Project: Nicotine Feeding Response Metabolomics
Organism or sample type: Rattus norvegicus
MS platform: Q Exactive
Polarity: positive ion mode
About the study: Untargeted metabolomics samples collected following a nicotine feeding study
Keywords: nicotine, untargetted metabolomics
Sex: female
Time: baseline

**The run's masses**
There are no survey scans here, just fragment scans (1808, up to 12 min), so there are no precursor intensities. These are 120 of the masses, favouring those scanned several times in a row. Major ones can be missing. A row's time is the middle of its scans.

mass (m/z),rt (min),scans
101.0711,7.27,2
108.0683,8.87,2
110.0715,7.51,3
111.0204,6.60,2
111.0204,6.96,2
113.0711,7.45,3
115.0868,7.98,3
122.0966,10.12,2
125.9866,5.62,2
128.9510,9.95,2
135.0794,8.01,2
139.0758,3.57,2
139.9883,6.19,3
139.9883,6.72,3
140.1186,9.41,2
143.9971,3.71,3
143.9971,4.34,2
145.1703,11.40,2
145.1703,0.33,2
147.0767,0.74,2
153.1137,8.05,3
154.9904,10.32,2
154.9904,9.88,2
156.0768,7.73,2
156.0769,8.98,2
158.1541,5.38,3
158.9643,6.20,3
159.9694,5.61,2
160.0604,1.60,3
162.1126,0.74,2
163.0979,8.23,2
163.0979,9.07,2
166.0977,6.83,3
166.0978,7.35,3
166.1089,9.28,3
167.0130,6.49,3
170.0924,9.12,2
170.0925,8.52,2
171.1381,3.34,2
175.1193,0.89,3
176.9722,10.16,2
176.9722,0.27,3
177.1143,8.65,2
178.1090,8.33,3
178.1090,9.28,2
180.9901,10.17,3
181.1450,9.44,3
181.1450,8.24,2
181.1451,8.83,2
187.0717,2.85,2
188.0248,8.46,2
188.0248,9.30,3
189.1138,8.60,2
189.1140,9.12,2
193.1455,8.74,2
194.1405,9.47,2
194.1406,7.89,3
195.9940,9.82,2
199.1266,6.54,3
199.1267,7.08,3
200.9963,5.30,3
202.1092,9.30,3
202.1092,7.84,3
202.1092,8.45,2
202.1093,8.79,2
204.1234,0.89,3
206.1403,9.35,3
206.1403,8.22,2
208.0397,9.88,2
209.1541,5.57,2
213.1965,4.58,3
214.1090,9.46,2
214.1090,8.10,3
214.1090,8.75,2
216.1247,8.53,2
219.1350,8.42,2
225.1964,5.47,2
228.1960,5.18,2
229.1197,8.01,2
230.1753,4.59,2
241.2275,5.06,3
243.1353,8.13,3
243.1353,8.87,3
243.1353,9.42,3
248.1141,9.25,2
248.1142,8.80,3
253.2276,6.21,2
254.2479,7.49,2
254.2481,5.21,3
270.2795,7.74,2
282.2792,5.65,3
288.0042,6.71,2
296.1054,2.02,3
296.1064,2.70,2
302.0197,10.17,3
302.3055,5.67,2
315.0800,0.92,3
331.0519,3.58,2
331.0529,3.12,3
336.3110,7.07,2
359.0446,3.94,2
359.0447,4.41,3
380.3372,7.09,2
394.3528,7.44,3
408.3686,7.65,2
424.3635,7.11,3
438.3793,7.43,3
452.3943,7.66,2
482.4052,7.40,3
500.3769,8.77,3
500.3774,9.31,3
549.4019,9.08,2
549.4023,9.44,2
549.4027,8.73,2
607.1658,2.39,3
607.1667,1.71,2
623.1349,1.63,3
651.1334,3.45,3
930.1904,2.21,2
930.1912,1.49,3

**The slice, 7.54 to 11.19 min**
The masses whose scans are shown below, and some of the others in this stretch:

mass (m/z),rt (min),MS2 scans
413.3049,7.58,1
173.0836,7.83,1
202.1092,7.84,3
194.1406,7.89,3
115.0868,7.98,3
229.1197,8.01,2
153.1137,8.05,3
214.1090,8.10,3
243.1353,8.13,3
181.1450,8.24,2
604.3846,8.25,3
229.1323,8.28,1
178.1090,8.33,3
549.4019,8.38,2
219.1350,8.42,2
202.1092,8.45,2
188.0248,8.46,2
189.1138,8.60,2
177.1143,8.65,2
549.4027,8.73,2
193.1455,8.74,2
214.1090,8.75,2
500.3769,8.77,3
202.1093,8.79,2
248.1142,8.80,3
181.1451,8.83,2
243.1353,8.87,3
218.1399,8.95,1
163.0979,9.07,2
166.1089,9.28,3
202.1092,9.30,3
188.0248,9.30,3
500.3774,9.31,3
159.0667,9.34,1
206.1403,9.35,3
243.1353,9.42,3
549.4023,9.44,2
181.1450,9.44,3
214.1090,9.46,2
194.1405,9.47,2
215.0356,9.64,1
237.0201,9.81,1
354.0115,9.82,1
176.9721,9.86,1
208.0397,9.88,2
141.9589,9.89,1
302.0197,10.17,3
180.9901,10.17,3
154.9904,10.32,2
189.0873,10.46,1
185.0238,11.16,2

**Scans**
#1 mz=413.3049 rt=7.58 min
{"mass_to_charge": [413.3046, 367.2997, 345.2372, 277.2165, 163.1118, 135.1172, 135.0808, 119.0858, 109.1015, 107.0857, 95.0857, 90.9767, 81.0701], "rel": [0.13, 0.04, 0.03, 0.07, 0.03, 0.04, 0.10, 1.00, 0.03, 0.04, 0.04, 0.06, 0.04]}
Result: Candidate ion formulas, none certain: C27H41O3+ 0.89. Assuming C27H41O3+: fragments: 367.2997 C26H39O+, 277.2165 C18H29O2+, 135.0808 C9H11O+, 119.0858 C9H11+, 107.0857 C8H11+. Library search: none.

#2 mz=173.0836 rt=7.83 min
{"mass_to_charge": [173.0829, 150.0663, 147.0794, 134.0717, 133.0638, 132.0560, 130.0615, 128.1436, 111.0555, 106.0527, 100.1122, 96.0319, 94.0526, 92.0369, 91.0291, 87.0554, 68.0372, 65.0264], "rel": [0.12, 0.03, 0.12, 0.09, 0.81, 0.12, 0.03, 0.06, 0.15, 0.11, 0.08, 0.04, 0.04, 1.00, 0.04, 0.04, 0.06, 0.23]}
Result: Fragments with one fitting formula: 132.0560 C7H6N3+. No formula scored well. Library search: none.

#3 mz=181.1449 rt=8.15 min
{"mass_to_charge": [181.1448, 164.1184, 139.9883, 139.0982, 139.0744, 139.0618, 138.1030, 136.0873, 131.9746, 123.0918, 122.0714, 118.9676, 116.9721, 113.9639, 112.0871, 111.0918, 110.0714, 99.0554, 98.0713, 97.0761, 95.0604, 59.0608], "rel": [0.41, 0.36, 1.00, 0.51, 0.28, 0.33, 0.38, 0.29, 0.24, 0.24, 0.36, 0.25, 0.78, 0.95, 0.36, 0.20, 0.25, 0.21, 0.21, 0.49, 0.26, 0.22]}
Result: Composition C9H17N4+; not identified further. A better scan would help confirm this.
Peaks:
- 181.1448 = C9H17N4+ (precursor)
- 164.1184 = C9H14N3+ loss of NH3
- 139.0982 = C6H11N4+ loss of C3H6
- 138.1030 = C7H12N3+ loss of C2H5N
- 136.0873 = C7H10N3+ loss of C2H7N
- 123.0918 = C7H11N2+ loss of C2H6N2
- 122.0714 = C6H8N3+ loss of C3H9N
- 112.0871 = C5H10N3+ loss of C4H7N
- 111.0918 = C6H11N2+ loss of C3H6N2
- 110.0714 = C5H8N3+ loss of C4H9N
- 98.0713 = C4H8N3+ loss of C5H9N
- 97.0761 = C5H9N2+ loss of C4H8N2
- 95.0604 = C5H7N2+ loss of C4H10N2
- 59.0608 = C2H7N2+ loss of C7H10N2

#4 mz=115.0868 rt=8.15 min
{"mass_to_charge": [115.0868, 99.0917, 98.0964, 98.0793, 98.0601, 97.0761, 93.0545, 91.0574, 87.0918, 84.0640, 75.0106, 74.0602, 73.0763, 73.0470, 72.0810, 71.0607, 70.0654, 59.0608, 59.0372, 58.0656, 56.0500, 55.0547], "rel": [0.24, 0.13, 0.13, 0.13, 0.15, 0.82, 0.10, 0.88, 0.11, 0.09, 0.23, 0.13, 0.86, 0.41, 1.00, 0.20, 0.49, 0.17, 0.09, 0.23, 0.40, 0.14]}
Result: Likely formula C5H10N2O ([M+H]+, ion C5H11N2O+).
Peaks:
- 115.0868 = C5H11N2O+ (precursor)
- 98.0601 = C5H8NO+ loss of NH3
- 97.0761 = C5H9N2+ loss of H2O
- 87.0918 = C4H11N2+ loss of CO
- 74.0602 = C3H8NO+ loss of C2H3N
- 73.0763 = C3H9N2+ loss of C2H2O
- 72.0810 = C4H10N+ loss of HNCO
- 71.0607 = C3H7N2+ loss of C2H4O
- 70.0654 = C4H8N+ loss of CH3NO
- 59.0608 = C2H7N2+ loss of C3H4O
- 58.0656 = C3H8N+ loss of C2H3NO
- 56.0500 = C3H6N+ loss of C2H5NO
- 55.0547 = C4H7+ loss of CH4N2O

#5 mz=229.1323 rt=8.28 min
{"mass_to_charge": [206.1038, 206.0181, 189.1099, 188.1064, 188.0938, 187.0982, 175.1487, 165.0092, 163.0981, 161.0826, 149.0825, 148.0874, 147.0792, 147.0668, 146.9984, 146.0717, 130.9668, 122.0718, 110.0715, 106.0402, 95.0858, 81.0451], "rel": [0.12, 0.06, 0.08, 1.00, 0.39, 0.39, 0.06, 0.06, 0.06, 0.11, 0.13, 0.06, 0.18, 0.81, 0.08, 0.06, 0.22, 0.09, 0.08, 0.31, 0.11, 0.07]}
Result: Fragments with one fitting formula: 163.0981 C8H11N4+, 161.0826 C8H9N4+, 95.0858 C7H11+, 81.0451 C4H5N2+. No formula scored well. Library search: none.

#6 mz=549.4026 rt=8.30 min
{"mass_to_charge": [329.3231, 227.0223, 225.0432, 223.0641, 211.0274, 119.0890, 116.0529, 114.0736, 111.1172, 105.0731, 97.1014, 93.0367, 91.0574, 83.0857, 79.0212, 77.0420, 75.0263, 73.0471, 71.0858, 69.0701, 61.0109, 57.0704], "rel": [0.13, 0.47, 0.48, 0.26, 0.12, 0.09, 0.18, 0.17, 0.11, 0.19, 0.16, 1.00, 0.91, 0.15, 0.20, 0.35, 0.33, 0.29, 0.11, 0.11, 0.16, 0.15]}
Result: Fragments with one fitting formula: 111.1172 C8H15+, 97.1014 C7H13+, 83.0857 C6H11+, 71.0858 C5H11+, 69.0701 C5H9+, 57.0704 C4H9+. No formula scored well. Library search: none.

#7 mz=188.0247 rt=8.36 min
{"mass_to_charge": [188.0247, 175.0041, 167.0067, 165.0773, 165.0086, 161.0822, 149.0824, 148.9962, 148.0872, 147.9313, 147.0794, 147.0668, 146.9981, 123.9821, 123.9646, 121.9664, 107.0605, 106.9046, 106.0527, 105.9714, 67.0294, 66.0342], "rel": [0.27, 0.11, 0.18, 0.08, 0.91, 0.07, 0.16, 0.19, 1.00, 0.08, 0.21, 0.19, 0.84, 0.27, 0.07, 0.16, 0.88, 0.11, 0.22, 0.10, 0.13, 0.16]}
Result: Probably not a sample metabolite as such: iron adduct ion, FeC5H12N2O2+.

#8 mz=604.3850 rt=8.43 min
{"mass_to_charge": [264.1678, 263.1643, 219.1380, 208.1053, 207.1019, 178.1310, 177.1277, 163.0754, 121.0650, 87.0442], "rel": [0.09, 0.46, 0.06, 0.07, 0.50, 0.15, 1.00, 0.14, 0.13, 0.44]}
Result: [M+NH4]+ of C34H50O8, probably Cc1cc(CCC(=O)OCCOCCOCCOC(=O)CCc2cc(C)c(O)c(C(C)(C)C)c2)cc(C(C)(C)C)c1O.
Peaks:
- 263.1643 = C16H23O3+
- 219.1380 = C14H19O2+
- 207.1019 = C12H15O3+
- 177.1277 = C12H17O+
- 163.0754 = C10H11O2+
- 121.0650 = C8H9O+
- 87.0442 = C4H7O2+
Structure candidates for C34H50O8 [M+NH4]+, most likely first:
- Cc1cc(CCC(=O)OCCOCCOCCOC(=O)CCc2cc(C)c(O)c(C(C)(C)C)c2)cc(C(C)(C)C)c1O 85%
- something else 15%

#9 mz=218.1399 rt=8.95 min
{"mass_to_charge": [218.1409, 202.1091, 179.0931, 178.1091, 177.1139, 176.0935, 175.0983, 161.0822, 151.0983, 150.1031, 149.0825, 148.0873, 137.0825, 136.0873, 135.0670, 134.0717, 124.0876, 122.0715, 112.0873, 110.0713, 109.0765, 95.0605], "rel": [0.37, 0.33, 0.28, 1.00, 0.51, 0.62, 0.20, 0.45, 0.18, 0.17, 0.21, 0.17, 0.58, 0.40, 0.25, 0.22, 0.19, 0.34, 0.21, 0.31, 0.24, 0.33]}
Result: Tentative composition C11H16N5+. Another ion of the same compound would help confirm this.
Peaks:
- 218.1409 = C11H16N5+ (precursor)
- 202.1091 = C10H12N5+ loss of CH4
- 178.1091 = C8H12N5+ loss of C3H4
- 176.0935 = C8H10N5+ loss of C3H6
- 175.0983 = C9H11N4+ loss of C2H5N
- 161.0822 = C8H9N4+ loss of C3H7N
- 151.0983 = C7H11N4+ loss of C4H5N
- 150.1031 = C8H12N3+ loss of C3H4N2
- 149.0825 = C7H9N4+ loss of C4H7N
- 148.0873 = C8H10N3+ loss of C3H6N2
- 137.0825 = C6H9N4+ loss of C5H7N
- 136.0873 = C7H10N3+ loss of C4H6N2
- 135.0670 = C6H7N4+ loss of C5H9N
- 134.0717 = C7H8N3+ loss of C4H8N2
- 124.0876 = C6H10N3+ loss of C5H6N2
- 122.0715 = C6H8N3+ loss of C5H8N2
- 112.0873 = C5H10N3+ loss of C6H6N2
- 110.0713 = C5H8N3+ loss of C6H8N2
- 109.0765 = C6H9N2+ loss of C5H7N3
- 95.0605 = C5H7N2+ loss of C6H9N3

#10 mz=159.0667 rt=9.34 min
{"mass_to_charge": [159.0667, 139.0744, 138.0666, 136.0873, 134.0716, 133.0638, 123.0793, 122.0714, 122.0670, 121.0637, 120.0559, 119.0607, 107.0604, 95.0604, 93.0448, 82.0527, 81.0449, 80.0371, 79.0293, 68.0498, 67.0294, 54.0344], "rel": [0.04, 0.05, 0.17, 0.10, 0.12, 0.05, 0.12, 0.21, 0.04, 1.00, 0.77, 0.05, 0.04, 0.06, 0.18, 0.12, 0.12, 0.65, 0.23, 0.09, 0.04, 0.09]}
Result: Tentative composition C8H7N4+. The call may need more than this one scan.
Peaks:
- 159.0667 = C8H7N4+ (precursor)
- 120.0559 = C6H6N3+ loss of C2HN
- 119.0607 = C7H7N2+ loss of CN2
- 93.0448 = C5H5N2+ loss of C3H2N2
- 81.0449 = C4H5N2+ loss of C4H2N2
- 80.0371 = C4H4N2+•
- 79.0293 = C4H3N2+ loss of C4H4N2
- 54.0344 = C3H4N+ loss of C5H3N3

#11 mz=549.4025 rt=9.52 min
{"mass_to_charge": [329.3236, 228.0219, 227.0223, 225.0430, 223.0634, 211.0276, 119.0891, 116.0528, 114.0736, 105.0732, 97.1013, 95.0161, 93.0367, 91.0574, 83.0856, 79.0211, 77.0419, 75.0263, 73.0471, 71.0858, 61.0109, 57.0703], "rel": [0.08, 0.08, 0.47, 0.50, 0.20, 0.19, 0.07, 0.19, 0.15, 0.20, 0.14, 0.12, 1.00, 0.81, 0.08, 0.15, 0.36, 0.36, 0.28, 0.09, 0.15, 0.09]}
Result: Fragments with one fitting formula: 97.1013 C7H13+, 83.0856 C6H11+, 71.0858 C5H11+, 57.0703 C4H9+. No formula scored well. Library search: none.

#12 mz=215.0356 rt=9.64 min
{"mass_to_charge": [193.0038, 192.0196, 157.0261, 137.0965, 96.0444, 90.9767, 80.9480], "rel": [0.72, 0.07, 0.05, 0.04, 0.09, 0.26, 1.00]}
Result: Probably not a sample metabolite as such: iron adduct ion, FeC6H13N3O2+. A better scan would help confirm this.

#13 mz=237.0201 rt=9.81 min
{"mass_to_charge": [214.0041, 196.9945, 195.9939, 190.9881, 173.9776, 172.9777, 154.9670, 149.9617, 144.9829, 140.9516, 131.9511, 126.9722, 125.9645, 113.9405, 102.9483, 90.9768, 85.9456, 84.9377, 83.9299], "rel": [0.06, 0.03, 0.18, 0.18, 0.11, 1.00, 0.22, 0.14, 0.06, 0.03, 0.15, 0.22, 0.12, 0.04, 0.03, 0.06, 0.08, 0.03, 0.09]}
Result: Reads as inorganic or metal-containing ion.

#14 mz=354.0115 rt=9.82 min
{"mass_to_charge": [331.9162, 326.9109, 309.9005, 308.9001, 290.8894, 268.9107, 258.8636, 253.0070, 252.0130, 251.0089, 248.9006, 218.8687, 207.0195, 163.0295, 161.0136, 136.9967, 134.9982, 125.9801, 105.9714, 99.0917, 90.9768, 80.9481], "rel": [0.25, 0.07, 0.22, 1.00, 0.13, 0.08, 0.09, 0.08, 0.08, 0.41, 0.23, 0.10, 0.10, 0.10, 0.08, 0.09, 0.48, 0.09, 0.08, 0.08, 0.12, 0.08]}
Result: Reads as inorganic or metal-containing ion.

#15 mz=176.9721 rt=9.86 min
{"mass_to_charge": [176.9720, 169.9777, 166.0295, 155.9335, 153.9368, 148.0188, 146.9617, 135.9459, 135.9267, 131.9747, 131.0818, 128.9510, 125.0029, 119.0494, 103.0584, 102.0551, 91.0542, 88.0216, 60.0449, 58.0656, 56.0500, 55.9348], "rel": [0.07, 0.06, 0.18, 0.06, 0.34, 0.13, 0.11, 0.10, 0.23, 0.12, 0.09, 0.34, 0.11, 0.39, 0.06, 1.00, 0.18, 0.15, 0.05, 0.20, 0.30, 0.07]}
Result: Reads as inorganic or metal-containing ion. A better scan would help confirm this.

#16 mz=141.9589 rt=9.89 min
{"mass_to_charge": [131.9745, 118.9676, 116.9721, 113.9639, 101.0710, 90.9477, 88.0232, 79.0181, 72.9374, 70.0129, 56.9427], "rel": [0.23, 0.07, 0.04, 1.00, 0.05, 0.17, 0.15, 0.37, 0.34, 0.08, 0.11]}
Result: Reads as inorganic or metal-containing ion.

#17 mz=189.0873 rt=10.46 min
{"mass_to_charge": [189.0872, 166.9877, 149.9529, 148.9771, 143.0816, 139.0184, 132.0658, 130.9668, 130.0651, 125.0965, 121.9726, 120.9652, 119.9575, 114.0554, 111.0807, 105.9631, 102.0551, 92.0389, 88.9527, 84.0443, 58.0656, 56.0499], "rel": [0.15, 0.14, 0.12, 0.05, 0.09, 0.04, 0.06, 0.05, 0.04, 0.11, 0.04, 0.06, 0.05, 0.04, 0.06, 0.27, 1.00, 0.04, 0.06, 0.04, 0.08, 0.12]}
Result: Tentative composition C7H13N2O4+. May be an in-source fragment.
Peaks:
- 189.0872 = C7H13N2O4+ (precursor)
- 143.0816 = C6H11N2O2+ loss of CH2O2
- 132.0658 = C5H10NO3+ loss of C2H3NO
- 114.0554 = C5H8NO2+ loss of C2H5NO2
- 102.0551 = C4H8NO2+ loss of C3H5NO2
- 58.0656 = C3H8N+ loss of C4H5NO4
- 56.0499 = C3H6N+ loss of C4H7NO4

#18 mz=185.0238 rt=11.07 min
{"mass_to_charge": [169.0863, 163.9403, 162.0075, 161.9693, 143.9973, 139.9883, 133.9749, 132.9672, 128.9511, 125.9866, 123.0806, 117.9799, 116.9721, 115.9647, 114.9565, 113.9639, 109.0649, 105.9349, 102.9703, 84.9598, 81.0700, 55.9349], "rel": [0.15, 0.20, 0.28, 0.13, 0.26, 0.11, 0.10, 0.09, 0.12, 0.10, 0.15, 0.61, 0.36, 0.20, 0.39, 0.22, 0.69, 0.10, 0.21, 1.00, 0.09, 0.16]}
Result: Reads as inorganic or metal-containing ion.

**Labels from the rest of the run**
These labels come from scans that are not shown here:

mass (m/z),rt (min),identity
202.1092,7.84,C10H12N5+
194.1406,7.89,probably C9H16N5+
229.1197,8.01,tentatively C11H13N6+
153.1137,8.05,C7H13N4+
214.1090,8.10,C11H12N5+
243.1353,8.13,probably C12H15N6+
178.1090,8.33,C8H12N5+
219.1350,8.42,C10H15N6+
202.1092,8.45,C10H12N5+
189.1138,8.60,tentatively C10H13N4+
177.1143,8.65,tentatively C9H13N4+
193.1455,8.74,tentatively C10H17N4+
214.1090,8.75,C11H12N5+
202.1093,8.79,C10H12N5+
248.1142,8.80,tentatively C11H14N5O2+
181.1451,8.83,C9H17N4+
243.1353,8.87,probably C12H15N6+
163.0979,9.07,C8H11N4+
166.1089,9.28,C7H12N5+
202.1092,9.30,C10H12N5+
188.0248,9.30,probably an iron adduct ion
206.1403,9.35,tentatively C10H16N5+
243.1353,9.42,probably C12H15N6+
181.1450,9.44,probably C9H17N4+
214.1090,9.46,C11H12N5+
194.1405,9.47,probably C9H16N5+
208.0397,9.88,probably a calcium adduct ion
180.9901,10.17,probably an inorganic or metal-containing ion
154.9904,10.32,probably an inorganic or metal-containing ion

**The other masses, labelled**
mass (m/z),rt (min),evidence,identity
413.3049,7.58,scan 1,unknown
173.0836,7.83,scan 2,unknown
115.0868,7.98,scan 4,probably C5H10N2O [M+H]+
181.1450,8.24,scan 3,probably C9H17N4+
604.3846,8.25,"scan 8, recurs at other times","likely Cc1cc(CCC(=O)OCCOCCOCCOC(=O)CCc2cc(C)c(O)c(C(C)(C)C)c2)cc(C(C)(C)C)c1O, C34H50O8 [M+NH4]+, usually a lab contaminant (perhaps background, or a peak's tail)"
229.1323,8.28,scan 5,unknown
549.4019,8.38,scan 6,unknown
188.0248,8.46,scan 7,probably an iron adduct ion
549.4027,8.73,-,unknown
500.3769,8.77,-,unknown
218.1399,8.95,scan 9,tentatively C11H16N5+
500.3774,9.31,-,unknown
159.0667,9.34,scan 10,tentatively C8H7N4+
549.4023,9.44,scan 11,unknown
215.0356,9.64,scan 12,probably an iron adduct ion
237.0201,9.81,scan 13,probably an inorganic or metal-containing ion
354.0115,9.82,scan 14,probably an inorganic or metal-containing ion
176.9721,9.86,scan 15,probably an inorganic or metal-containing ion
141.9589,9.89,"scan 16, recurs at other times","probably an inorganic or metal-containing ion (perhaps background, or a peak's tail)"
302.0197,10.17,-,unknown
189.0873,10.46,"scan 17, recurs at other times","tentatively C7H13N2O4+ (perhaps background, or a peak's tail)"
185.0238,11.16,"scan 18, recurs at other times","probably an inorganic or metal-containing ion (perhaps background, or a peak's tail)"